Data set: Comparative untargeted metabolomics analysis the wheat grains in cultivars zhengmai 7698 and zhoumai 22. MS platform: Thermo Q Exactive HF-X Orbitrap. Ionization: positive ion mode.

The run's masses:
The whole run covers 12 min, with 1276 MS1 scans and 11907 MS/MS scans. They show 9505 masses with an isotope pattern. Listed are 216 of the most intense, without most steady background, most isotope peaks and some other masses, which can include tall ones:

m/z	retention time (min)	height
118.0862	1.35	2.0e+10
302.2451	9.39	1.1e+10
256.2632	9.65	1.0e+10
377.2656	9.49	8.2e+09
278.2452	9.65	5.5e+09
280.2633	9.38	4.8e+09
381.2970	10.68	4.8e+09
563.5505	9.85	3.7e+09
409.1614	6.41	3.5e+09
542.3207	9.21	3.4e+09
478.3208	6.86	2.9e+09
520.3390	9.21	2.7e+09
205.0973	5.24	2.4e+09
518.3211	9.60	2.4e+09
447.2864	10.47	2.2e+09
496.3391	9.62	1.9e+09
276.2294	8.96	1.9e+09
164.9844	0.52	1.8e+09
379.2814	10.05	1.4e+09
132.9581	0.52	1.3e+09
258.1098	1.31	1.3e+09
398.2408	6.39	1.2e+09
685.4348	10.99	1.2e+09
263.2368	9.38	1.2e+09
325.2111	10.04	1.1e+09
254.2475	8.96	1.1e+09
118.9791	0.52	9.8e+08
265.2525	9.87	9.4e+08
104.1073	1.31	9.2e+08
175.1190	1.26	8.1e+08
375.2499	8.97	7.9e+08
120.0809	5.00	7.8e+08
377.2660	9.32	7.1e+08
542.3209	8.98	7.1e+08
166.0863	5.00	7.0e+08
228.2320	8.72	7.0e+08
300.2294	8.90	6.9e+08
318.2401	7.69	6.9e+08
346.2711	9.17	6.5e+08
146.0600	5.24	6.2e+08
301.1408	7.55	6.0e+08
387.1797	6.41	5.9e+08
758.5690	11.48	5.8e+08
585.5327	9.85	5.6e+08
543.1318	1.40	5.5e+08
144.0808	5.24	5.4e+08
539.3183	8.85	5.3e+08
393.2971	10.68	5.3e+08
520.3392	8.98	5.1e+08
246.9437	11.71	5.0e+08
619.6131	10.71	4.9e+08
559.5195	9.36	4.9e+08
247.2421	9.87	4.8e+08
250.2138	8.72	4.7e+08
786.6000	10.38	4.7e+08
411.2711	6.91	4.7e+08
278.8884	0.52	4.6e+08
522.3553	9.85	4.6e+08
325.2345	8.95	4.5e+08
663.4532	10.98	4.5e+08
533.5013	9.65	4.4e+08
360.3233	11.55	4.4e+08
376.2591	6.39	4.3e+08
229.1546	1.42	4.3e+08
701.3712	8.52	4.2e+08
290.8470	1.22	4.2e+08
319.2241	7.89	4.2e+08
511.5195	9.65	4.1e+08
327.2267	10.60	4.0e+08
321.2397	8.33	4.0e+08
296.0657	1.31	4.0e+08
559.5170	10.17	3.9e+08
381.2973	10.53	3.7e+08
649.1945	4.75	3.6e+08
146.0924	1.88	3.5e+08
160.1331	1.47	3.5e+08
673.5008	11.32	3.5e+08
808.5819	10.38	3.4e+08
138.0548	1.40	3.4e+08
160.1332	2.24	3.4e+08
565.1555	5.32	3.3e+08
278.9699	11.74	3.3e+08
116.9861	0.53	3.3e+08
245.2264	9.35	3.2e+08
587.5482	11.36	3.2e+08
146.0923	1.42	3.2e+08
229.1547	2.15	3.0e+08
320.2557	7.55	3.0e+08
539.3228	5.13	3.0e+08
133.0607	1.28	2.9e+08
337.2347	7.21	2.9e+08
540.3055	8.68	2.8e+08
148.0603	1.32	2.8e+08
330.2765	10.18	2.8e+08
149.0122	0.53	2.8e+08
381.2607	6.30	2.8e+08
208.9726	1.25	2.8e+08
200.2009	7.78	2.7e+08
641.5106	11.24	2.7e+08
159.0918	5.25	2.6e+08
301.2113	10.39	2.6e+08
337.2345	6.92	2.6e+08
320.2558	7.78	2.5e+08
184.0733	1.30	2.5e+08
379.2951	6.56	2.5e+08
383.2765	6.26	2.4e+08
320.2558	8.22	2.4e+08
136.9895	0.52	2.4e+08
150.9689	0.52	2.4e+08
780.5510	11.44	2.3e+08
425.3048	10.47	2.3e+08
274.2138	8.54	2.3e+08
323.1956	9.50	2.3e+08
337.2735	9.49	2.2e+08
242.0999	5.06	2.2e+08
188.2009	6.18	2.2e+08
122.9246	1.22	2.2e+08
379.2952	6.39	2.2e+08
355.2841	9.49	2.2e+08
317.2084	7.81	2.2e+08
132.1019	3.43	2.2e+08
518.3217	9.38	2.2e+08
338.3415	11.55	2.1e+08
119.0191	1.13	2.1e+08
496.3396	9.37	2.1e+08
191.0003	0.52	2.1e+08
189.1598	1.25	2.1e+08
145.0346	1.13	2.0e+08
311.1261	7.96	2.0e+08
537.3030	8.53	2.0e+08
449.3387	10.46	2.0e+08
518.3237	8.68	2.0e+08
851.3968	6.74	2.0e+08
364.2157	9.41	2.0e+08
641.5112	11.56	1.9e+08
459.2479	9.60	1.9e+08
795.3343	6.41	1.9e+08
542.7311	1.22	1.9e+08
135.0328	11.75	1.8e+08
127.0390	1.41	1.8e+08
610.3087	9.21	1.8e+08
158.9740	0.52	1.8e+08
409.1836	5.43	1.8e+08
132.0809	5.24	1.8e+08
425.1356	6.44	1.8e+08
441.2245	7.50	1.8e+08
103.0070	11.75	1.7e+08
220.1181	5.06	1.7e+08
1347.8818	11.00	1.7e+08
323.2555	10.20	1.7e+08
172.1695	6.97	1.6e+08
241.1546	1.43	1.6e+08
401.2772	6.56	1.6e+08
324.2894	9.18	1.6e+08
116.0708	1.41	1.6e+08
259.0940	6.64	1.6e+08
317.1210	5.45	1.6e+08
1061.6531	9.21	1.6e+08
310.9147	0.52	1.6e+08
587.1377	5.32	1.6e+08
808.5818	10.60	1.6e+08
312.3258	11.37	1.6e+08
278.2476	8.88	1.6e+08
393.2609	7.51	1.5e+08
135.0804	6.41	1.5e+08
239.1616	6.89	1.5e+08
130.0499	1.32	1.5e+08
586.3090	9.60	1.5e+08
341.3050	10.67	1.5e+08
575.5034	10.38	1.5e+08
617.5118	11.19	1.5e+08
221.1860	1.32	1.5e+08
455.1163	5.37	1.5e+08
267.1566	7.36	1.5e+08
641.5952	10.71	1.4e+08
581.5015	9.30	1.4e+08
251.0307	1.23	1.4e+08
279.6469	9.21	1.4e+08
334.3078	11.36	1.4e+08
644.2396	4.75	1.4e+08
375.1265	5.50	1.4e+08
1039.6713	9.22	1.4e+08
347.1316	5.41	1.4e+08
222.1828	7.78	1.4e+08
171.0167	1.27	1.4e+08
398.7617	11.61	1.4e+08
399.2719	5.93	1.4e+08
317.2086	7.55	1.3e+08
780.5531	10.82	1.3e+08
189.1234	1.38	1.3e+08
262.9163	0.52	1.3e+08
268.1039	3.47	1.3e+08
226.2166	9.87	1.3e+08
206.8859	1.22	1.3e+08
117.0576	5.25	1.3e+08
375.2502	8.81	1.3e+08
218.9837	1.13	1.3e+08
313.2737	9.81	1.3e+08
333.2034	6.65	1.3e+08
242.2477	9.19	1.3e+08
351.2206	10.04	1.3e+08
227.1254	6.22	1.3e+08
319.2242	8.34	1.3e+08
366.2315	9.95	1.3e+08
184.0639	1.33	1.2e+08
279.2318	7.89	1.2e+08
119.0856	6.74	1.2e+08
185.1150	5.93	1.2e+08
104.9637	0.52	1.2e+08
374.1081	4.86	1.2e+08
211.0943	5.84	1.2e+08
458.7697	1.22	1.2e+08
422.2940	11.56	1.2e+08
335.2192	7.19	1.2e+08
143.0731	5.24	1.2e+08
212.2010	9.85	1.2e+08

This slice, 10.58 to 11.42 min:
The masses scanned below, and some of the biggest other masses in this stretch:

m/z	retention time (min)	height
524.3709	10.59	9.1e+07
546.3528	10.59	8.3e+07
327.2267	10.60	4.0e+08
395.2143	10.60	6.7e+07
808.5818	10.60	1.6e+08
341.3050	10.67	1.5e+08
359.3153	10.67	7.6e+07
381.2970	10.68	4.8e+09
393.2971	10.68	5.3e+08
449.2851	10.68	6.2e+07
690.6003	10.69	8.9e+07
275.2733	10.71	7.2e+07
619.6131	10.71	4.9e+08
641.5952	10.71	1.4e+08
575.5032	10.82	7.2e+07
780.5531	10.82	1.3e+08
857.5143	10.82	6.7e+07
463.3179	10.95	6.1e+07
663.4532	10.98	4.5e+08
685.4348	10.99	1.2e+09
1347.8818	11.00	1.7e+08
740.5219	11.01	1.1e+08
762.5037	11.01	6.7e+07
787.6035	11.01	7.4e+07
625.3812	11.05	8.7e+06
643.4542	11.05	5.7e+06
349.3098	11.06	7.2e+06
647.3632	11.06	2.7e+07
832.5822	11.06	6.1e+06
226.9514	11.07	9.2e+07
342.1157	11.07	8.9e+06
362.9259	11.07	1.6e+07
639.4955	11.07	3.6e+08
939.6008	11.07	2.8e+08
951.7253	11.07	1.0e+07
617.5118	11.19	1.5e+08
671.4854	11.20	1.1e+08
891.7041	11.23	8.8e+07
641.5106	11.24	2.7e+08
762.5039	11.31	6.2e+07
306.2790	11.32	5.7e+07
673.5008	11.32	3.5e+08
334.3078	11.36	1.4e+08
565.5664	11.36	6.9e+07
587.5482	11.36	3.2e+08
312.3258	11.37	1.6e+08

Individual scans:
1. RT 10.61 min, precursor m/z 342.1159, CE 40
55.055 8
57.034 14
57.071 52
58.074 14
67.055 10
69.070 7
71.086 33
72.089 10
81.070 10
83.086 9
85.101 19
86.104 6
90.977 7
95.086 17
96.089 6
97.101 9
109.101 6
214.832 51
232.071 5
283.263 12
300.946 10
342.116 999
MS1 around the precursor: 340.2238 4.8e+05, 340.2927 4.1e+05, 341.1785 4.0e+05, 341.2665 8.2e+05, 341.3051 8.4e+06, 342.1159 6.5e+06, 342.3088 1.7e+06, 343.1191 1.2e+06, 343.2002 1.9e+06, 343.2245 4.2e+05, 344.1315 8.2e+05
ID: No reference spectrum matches. No formula scored well. Small ions: 95.086 C7H11+, 85.101 C6H13+, 71.086 C5H11+, 57.071 C4H9+, 57.034 C3H5O+.

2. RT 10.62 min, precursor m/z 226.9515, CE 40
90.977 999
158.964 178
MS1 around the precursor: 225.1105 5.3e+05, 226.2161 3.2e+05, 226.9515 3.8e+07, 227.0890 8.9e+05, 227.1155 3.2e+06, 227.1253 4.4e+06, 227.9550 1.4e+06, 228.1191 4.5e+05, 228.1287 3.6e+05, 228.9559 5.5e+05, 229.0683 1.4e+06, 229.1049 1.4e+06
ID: Likely salt cluster ion.

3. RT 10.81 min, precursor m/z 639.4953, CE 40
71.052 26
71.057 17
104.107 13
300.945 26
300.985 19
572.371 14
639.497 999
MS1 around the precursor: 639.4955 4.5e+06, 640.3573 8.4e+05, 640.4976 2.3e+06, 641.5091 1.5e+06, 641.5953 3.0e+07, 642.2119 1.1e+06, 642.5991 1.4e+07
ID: Tentative composition C39H68NaO5+. Another ion of the same compound would help confirm this.

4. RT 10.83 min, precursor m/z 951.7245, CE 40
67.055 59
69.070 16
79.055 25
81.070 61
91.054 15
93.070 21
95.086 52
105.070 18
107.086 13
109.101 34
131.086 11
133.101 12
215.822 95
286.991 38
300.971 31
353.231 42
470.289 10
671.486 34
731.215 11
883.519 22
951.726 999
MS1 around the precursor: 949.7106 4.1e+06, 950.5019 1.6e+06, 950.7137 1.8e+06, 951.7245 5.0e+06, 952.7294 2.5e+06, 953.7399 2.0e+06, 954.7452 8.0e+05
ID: Tentative composition C57H100NaO9+.

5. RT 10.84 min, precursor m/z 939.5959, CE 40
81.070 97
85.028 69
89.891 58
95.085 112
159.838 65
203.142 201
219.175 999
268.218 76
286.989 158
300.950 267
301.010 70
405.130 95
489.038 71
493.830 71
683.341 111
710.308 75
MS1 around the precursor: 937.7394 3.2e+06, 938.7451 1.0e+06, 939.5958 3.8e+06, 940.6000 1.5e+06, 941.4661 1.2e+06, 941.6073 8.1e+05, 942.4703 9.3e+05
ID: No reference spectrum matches. No formula scored well. Small ions: 95.085 C7H11+, 85.028 C4H5O2+, 81.070 C6H9+.

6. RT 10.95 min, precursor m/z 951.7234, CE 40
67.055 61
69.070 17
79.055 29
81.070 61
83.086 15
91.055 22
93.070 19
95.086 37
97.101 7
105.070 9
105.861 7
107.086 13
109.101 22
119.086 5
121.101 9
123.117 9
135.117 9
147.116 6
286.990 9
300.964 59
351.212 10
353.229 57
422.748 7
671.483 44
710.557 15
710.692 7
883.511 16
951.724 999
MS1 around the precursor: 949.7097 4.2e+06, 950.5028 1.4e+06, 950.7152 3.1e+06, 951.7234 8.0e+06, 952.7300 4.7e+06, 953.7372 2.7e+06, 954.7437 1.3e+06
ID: Tentative composition C57H100NaO9+.

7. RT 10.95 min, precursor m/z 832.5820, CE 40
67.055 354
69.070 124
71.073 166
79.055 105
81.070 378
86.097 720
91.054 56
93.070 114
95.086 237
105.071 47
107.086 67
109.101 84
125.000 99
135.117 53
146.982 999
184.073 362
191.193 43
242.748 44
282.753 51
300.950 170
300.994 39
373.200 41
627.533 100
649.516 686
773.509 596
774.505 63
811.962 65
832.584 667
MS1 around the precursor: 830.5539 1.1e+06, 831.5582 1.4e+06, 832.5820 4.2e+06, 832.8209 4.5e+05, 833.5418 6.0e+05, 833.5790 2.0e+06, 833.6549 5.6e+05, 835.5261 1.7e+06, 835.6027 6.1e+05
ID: Tentative composition C46H84NNaO8P+.

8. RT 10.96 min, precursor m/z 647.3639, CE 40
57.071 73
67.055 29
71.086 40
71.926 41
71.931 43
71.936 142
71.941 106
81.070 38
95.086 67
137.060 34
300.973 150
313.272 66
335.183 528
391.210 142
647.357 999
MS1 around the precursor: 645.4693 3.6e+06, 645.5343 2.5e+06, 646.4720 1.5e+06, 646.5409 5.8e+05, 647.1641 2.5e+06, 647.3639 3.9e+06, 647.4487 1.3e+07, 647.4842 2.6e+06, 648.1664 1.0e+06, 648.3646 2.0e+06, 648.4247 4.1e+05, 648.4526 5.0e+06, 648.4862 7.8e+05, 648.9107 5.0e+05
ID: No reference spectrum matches. No formula scored well. Small ions: 95.086 C7H11+, 81.070 C6H9+, 71.086 C5H11+, 67.055 C5H7+, 57.071 C4H9+. The spectrum may be mixed.

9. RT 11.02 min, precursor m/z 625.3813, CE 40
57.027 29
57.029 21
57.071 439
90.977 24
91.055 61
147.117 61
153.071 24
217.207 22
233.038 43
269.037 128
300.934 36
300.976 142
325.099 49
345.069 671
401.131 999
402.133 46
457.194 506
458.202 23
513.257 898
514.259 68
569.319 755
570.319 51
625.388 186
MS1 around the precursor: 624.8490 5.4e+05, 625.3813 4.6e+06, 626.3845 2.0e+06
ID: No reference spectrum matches. No formula scored well. Losses from the precursor: C4H8 to 569.319. Small ions: 147.117 C11H15+, 91.055 C7H7+, 57.071 C4H9+.

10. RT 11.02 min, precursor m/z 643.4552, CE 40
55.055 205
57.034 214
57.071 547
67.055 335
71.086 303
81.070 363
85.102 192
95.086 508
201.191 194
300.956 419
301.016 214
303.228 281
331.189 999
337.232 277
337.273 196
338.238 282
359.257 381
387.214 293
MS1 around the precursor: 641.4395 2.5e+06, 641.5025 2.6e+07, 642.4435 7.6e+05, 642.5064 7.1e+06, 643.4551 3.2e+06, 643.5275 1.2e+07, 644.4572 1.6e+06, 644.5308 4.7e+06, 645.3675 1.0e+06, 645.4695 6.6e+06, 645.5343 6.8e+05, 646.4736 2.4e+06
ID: Tentative composition C37H64NaO7+. Another ion of the same compound would help confirm this. The spectrum may be mixed.

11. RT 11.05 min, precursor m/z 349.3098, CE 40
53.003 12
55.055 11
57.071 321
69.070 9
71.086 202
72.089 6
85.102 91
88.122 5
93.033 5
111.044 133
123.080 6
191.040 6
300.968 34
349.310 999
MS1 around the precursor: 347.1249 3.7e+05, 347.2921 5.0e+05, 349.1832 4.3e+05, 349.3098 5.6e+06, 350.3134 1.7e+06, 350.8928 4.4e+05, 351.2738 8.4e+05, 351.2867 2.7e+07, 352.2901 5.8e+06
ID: The ion is C23H41O2+.

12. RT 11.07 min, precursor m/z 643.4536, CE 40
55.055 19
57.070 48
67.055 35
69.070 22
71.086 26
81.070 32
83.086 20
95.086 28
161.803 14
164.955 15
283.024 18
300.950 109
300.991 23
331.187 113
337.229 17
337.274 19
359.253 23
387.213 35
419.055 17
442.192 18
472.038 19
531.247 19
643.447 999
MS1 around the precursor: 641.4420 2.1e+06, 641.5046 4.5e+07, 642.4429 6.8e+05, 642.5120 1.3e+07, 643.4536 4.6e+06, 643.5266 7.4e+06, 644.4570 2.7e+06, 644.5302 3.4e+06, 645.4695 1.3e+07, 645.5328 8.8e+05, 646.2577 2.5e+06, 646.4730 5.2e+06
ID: Tentative composition C37H64NaO7+. Another ion of the same compound would help confirm this. The spectrum may be mixed.

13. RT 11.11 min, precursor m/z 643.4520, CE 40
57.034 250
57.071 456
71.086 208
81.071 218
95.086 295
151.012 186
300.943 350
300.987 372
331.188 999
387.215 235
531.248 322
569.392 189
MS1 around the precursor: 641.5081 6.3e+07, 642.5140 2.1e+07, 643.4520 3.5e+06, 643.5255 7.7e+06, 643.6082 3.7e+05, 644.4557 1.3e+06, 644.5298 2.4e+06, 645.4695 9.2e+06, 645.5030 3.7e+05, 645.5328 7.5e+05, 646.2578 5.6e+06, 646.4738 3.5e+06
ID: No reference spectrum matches. No formula scored well. Small ions: 95.086 C7H11+, 81.071 C6H9+, 71.086 C5H11+, 57.071 C4H9+, 57.034 C3H5O+. The spectrum may be mixed.

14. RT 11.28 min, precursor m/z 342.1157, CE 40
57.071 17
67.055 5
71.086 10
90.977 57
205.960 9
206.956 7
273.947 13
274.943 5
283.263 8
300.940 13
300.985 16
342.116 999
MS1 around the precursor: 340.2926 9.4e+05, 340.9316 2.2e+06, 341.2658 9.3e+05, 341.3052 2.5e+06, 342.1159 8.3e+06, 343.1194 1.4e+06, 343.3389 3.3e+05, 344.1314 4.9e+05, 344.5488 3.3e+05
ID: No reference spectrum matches. No formula scored well. Small ions: 71.086 C5H11+, 67.055 C5H7+, 57.071 C4H9+.

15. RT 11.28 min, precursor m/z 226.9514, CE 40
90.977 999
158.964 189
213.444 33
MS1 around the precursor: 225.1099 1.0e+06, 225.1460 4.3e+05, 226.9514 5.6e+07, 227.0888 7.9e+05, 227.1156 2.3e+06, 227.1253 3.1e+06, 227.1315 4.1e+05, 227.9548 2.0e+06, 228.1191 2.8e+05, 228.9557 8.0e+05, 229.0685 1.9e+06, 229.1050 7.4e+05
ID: Likely salt cluster ion.

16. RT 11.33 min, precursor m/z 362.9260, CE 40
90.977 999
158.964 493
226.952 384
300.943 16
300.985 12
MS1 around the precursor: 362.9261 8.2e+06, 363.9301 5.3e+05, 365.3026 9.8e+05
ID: Likely salt cluster ion.

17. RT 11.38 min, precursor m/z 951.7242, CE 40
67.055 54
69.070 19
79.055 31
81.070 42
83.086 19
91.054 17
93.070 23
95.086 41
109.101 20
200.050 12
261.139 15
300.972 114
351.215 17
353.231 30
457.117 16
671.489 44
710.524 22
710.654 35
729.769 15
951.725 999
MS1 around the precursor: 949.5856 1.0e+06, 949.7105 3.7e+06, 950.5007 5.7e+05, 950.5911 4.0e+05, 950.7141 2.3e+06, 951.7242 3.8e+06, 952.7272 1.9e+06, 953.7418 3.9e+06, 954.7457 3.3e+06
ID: Tentative composition C57H100NaO9+.

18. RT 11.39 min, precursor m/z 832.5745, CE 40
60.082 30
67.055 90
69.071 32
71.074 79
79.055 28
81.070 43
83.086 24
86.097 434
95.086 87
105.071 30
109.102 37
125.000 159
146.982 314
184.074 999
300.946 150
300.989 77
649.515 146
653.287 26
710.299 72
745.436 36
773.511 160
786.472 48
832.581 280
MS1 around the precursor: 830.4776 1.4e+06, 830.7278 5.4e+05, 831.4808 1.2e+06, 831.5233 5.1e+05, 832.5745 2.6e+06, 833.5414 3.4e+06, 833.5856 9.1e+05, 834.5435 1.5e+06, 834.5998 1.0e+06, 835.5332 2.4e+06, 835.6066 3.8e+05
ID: Tentative composition C44H83NO11P+. Likely class: Glycerophospholipids. A better scan would help confirm this.

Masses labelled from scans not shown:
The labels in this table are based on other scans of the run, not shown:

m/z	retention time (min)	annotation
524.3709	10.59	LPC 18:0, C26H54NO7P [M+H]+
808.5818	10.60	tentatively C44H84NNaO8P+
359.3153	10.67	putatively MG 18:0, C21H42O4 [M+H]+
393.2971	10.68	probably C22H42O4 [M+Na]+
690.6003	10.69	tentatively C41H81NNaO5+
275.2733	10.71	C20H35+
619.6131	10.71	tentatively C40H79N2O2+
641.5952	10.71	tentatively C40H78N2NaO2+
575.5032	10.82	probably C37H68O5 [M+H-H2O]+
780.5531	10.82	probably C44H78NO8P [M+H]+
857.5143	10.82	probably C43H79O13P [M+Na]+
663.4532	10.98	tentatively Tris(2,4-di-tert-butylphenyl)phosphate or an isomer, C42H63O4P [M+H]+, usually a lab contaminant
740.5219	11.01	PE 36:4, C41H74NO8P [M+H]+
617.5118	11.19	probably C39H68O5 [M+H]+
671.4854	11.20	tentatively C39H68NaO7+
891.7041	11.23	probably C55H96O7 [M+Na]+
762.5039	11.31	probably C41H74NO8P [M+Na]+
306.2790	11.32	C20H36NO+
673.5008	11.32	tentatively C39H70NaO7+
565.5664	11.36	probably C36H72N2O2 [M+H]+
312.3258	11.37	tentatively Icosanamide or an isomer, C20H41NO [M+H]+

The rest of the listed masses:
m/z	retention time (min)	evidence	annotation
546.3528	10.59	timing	probably [M+Na]+ of the molecule that gives 524.3709 (LPC 18:0)
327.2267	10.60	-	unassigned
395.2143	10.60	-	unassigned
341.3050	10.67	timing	probably [M+H-H2O]+ of the molecule that gives 359.3153 (putatively MG 18:0)
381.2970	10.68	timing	probably [M+Na]+ of the molecule that gives 359.3153 (putatively MG 18:0)
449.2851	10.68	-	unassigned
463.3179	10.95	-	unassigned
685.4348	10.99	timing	probably [M+Na]+ of the molecule that gives 663.4532 (tentatively Tris(2,4-di-tert-butylphenyl)phosphate or an isomer), usually a lab contaminant
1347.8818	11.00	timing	probably [2M+Na]+ of the molecule that gives 663.4532 (tentatively Tris(2,4-di-tert-butylphenyl)phosphate or an isomer), usually a lab contaminant
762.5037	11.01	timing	probably [M+Na]+ of the molecule that gives 740.5219 (PE 36:4)
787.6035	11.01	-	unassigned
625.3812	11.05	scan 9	unassigned
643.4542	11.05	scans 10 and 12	tentatively C37H64NaO7+ (the spectrum may be mixed)
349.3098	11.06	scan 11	C23H41O2+
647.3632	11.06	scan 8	unassigned
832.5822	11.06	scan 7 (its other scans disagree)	tentatively C46H84NNaO8P+
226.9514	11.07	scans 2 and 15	probably a salt cluster ion
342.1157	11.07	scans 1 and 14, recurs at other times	unassigned (perhaps background, or a peak's tail)
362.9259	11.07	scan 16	probably a salt cluster ion
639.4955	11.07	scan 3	tentatively C39H68NaO5+
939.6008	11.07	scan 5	unassigned
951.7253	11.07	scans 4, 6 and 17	tentatively C57H100NaO9+
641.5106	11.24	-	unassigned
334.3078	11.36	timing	probably [M+Na]+ of the molecule that gives 312.3258 (tentatively Icosanamide or an isomer)
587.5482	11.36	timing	probably [M+Na]+ of the molecule that gives 565.5664 (C36H72N2O2)

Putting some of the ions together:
- At 10.59 min, 2 masses probably come from one molecule, LPC 18:0 (C26H54NO7P): 524.3709 [M+H]+ and 546.3528 [M+Na]+.
- At 10.67 min, 3 masses probably come from one molecule, putatively MG 18:0 (C21H42O4): 359.3153 [M+H]+, 381.2970 [M+Na]+ and 341.3050 [M+H-H2O]+.
- At 10.98 min, 3 masses probably come from one molecule, tentatively Tris(2,4-di-tert-butylphenyl)phosphate or an isomer (C42H63O4P), usually a lab contaminant: 663.4532 [M+H]+, 685.4348 [M+Na]+ and 1347.8818 [2M+Na]+.
- At 11.01 min, 2 masses probably come from one molecule, PE 36:4 (C41H74NO8P): 740.5219 [M+H]+ and 762.5037 [M+Na]+.
- At 11.36 min, 2 masses probably come from one molecule, C36H72N2O2: 565.5664 [M+H]+ and 587.5482 [M+Na]+.
- At 11.37 min, 2 masses probably come from one molecule, tentatively Icosanamide or an isomer (C20H41NO): 312.3258 [M+H]+ and 334.3078 [M+Na]+.